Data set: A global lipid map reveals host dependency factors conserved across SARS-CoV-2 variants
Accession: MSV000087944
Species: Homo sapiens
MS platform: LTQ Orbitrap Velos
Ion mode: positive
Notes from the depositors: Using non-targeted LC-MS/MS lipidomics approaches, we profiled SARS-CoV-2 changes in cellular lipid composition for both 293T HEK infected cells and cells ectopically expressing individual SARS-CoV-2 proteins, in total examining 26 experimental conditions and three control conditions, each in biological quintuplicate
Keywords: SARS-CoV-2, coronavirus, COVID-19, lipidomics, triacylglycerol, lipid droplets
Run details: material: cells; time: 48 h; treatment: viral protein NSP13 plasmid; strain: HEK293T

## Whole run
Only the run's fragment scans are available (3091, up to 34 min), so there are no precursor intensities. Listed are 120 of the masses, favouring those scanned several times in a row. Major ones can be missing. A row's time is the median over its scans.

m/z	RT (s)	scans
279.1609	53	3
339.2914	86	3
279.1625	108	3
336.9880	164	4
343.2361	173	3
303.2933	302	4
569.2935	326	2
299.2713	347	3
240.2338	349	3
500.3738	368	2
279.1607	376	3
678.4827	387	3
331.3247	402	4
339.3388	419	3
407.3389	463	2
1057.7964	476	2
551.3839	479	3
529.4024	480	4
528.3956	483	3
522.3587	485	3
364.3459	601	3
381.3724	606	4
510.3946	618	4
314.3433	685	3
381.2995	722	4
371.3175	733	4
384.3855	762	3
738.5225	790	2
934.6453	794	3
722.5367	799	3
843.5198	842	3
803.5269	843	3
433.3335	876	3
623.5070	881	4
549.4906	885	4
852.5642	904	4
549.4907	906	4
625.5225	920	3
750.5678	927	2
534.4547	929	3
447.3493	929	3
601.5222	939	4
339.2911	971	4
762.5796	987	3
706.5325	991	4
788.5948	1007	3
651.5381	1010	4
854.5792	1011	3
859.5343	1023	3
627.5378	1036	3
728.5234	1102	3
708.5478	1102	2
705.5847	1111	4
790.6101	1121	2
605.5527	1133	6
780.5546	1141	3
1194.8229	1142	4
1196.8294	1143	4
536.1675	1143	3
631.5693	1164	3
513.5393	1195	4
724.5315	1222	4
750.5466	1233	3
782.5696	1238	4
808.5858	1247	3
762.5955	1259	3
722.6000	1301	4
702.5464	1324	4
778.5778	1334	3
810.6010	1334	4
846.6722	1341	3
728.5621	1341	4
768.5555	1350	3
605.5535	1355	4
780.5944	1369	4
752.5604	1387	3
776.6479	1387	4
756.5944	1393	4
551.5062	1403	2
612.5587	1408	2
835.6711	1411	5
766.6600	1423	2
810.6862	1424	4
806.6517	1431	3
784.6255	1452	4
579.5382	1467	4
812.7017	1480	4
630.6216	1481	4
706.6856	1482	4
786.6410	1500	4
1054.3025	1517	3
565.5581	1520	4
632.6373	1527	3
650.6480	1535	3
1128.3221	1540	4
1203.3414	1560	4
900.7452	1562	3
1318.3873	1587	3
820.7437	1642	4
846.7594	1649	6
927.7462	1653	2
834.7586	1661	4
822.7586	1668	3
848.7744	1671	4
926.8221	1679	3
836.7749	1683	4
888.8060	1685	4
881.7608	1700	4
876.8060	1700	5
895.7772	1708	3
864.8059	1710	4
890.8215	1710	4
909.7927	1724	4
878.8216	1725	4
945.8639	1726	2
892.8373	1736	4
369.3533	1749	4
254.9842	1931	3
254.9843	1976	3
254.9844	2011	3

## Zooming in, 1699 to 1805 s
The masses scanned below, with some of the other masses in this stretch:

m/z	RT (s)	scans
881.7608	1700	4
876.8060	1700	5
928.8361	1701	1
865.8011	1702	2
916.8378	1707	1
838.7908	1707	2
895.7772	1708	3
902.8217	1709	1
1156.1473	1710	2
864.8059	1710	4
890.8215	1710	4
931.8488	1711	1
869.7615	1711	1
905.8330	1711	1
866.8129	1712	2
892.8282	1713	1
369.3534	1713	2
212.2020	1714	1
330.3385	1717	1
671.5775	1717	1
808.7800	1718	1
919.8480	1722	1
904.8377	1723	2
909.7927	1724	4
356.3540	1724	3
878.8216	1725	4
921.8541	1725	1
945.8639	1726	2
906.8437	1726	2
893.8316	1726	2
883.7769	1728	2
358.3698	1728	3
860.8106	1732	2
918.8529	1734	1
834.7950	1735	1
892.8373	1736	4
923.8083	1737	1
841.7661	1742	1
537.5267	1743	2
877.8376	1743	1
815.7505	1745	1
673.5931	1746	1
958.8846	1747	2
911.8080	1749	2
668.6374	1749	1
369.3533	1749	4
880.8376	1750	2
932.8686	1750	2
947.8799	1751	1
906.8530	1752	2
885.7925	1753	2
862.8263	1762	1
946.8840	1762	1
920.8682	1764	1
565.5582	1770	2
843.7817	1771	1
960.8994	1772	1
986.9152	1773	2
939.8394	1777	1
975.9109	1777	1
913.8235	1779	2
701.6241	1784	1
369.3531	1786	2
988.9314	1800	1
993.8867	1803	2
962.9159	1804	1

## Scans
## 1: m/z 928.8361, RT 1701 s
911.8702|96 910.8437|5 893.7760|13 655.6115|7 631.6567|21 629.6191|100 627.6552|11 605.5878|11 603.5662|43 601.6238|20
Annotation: Ion formula probably C59H110NO6+.

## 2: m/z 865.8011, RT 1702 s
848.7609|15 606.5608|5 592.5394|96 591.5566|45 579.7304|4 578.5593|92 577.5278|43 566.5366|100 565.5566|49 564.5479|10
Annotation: Ion formula probably C53H105N2O6+. A better scan would help confirm this.

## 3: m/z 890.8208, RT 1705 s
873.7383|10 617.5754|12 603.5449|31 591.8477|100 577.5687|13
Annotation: Ion formula probably C56H108NO6+. Much of the strong signal is not assigned to this ion.

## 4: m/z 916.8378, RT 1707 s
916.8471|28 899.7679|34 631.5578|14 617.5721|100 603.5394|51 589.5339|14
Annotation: Ion formula C58H110NO6+; adduct and structure open.

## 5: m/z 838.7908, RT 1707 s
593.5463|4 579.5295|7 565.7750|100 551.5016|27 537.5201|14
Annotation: Ion formula C52H104NO6+; adduct and structure open.

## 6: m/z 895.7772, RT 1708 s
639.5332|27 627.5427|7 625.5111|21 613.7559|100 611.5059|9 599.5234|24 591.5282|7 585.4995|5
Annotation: Ion formula C56H104NaO6+; adduct and structure open. A better scan would help confirm this.

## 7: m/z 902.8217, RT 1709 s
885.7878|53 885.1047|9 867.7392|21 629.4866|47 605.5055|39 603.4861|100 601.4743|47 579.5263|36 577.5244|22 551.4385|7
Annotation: Ion formula C57H108NO6+; adduct and structure open. A better scan would help confirm this.

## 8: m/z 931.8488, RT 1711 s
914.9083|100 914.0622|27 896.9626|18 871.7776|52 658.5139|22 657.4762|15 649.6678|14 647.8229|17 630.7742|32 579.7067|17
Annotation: Ion formula probably C58H111N2O6+. Another ion of the same compound would help confirm this.

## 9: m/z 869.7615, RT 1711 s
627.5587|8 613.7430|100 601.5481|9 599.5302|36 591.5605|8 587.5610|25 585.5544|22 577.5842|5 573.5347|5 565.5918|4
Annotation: Ion formula probably C56H101O6+. A better scan would help confirm this.

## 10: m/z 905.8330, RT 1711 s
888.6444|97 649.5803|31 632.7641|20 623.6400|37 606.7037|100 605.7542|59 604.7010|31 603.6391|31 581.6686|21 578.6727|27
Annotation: Ion formula probably C56H109N2O6+. Another ion of the same compound would help confirm this.

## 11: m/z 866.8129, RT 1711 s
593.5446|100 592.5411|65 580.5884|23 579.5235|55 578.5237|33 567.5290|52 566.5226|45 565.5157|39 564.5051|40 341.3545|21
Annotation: Ion formula C54H106NO6+; adduct and structure open. What was isolated is the M+2 isotope of that ion.

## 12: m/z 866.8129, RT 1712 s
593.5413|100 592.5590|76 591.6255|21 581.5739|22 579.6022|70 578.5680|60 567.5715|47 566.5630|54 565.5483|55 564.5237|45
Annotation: Ion formula probably C54H106NO6+. What was isolated is the M+2 isotope of that ion.

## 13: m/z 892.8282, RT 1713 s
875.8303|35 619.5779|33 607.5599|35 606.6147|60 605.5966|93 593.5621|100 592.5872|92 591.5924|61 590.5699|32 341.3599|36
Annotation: Ion formula probably C56H108NO6+. What was isolated is the M+2 isotope of that ion.

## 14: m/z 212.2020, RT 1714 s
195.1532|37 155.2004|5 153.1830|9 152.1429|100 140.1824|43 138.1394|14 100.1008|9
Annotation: Ion formula probably C13H26NO+.

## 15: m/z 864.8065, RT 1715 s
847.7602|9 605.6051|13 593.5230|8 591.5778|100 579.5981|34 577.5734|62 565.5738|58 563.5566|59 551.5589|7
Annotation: Ion formula probably C54H106NO6+. A better scan would help confirm this.

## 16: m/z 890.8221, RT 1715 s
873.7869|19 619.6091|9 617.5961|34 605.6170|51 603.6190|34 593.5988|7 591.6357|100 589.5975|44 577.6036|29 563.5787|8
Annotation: Ion formula probably C56H108NO6+.

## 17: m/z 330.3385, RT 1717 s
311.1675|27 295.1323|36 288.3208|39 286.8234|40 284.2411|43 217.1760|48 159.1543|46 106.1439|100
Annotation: Ion formula probably C20H44NO2+. Much of the strong signal is not assigned to this ion.

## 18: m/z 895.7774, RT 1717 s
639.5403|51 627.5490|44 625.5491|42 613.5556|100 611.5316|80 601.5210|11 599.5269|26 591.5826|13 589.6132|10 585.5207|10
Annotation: Ion formula C56H104NaO6+; adduct and structure open. A better scan would help confirm this.

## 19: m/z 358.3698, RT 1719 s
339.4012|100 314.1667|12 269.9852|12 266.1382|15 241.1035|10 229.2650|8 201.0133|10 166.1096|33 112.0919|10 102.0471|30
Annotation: Ion formula probably C22H48NO2+.

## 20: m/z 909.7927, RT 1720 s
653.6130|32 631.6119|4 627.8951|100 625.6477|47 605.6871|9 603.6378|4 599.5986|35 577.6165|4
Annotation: Ion formula C57H106NaO6+; adduct and structure open. A better scan would help confirm this.

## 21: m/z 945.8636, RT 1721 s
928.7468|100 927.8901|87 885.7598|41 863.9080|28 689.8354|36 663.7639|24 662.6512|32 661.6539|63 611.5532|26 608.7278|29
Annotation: Ion formula probably C59H113N2O6+. Another ion of the same compound would help confirm this.

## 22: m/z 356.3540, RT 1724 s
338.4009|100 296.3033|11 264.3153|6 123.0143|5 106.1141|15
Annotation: Ion formula C22H46NO2+; adduct and structure open. Much of the strong signal is not assigned to this ion.

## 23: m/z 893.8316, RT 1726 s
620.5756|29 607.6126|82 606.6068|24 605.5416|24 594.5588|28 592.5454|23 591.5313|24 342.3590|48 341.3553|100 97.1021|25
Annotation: Ion formula C55H109N2O6+; adduct and structure open. Another ion of the same compound would help confirm this.

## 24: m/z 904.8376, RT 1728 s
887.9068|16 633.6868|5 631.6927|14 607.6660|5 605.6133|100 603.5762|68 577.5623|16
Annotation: Ion formula probably C57H110NO6+. A better scan would help confirm this.
Peaks: 603.5762: C40H75O3+

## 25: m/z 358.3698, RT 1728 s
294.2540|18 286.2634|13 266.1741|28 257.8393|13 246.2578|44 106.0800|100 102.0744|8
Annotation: Ion formula probably C22H48NO2+.

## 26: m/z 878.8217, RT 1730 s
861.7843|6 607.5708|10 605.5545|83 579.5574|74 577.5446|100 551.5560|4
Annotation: Ion formula probably C55H108NO6+.
Peaks: 607.5708: C39H75O4+ | 605.5545: C39H73O4+

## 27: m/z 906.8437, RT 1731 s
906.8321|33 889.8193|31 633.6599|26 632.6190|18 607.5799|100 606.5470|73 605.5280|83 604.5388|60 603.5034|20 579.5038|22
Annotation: Ion formula probably C57H110NO6+. What was isolated is the M+2 isotope of that ion.

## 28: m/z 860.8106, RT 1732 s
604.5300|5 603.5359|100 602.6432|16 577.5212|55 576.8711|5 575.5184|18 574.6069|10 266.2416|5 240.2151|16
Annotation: Ion formula probably C55H106NO5+.
Peaks: 603.5359: C39H71O4+ | 577.5212: C37H69O4+

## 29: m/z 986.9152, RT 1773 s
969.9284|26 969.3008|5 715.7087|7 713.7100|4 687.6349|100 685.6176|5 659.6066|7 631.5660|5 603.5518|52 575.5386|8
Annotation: Ion formula probably C63H120NO6+.
Peaks: 687.6349: C45H83O4+ | 685.6176: C45H81O4+

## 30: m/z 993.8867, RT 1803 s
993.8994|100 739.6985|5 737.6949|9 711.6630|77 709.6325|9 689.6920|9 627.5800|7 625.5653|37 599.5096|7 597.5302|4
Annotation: Ion formula C63H118NaO6+; adduct and structure open. A better scan would help confirm this.

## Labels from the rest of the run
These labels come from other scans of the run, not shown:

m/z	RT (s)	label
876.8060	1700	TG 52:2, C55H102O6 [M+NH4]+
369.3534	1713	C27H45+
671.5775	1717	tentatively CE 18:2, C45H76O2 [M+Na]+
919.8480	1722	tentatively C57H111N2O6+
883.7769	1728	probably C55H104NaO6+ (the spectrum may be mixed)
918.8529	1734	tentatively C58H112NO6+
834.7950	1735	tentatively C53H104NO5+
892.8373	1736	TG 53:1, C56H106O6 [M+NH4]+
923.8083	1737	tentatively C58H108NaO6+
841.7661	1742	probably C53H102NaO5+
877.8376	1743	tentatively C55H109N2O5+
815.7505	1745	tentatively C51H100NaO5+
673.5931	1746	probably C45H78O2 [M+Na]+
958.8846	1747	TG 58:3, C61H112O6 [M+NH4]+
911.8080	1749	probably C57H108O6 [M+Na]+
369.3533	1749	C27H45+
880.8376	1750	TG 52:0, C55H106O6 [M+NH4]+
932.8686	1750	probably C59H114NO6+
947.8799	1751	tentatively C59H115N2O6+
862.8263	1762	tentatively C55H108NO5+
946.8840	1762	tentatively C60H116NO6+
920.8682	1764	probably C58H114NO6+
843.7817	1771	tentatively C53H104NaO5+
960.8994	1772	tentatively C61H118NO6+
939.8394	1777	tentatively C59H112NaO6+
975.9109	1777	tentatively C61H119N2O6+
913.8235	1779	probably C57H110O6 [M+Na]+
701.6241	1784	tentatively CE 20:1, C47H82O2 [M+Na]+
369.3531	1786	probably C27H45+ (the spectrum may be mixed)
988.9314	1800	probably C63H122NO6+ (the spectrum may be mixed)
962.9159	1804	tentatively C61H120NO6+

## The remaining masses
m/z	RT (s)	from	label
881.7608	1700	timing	probably [M+Na]+ of the molecule that gives 876.8060 (TG 52:2)
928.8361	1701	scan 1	tentatively C59H110NO6+
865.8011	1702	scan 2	tentatively C53H105N2O6+
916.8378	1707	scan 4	probably C58H110NO6+
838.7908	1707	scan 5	probably C52H104NO6+
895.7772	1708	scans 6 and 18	probably C56H104NaO6+
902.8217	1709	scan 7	probably C57H108NO6+
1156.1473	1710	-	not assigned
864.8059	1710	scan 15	tentatively C54H106NO6+
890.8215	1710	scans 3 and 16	tentatively C56H108NO6+ (the spectrum may be mixed)
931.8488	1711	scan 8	tentatively C58H111N2O6+
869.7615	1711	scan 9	tentatively C56H101O6+
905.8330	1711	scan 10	tentatively C56H109N2O6+
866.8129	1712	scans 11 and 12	perhaps an isotope peak of C54H106NO6+
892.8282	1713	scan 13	perhaps an isotope peak of C56H108NO6+
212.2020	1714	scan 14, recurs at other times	tentatively C13H26NO+ (perhaps background, or a peak's tail)
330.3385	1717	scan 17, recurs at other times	tentatively C20H44NO2+ (the spectrum may be mixed) (perhaps background, or a peak's tail)
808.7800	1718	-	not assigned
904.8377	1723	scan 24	tentatively C57H110NO6+
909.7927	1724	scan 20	probably C57H106NaO6+
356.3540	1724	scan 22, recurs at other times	probably C22H46NO2+ (the spectrum may be mixed) (perhaps background, or a peak's tail)
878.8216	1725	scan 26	tentatively C55H108NO6+
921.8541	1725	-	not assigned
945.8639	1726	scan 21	tentatively C59H113N2O6+
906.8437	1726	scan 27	perhaps an isotope peak of C57H110NO6+
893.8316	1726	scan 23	probably C55H109N2O6+
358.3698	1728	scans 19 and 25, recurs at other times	tentatively C22H48NO2+ (perhaps background, or a peak's tail)
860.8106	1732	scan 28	tentatively C55H106NO5+
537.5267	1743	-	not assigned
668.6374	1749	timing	probably [M+NH4]+ of the molecule that gives 673.5931 (C45H78O2)
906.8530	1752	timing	probably [M+NH4]+ of the molecule that gives 911.8080 (C57H108O6)
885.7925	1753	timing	probably [M+Na]+ of the molecule that gives 880.8376 (TG 52:0)
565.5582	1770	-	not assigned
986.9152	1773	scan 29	tentatively C63H120NO6+
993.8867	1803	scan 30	probably C63H118NaO6+

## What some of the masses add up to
- At 1700 s, 2 masses probably come from one molecule, TG 52:2 (C55H102O6): 876.8060 [M+NH4]+ and 881.7608 [M+Na]+.
- At 1746 s, 2 masses probably come from one molecule, C45H78O2: 673.5931 [M+Na]+ and 668.6374 [M+NH4]+.
- At 1749 s, 2 masses probably come from one molecule, C57H108O6: 911.8080 [M+Na]+ and 906.8530 [M+NH4]+.
- At 1750 s, 2 masses probably come from one molecule, TG 52:0 (C55H106O6): 880.8376 [M+NH4]+ and 885.7925 [M+Na]+.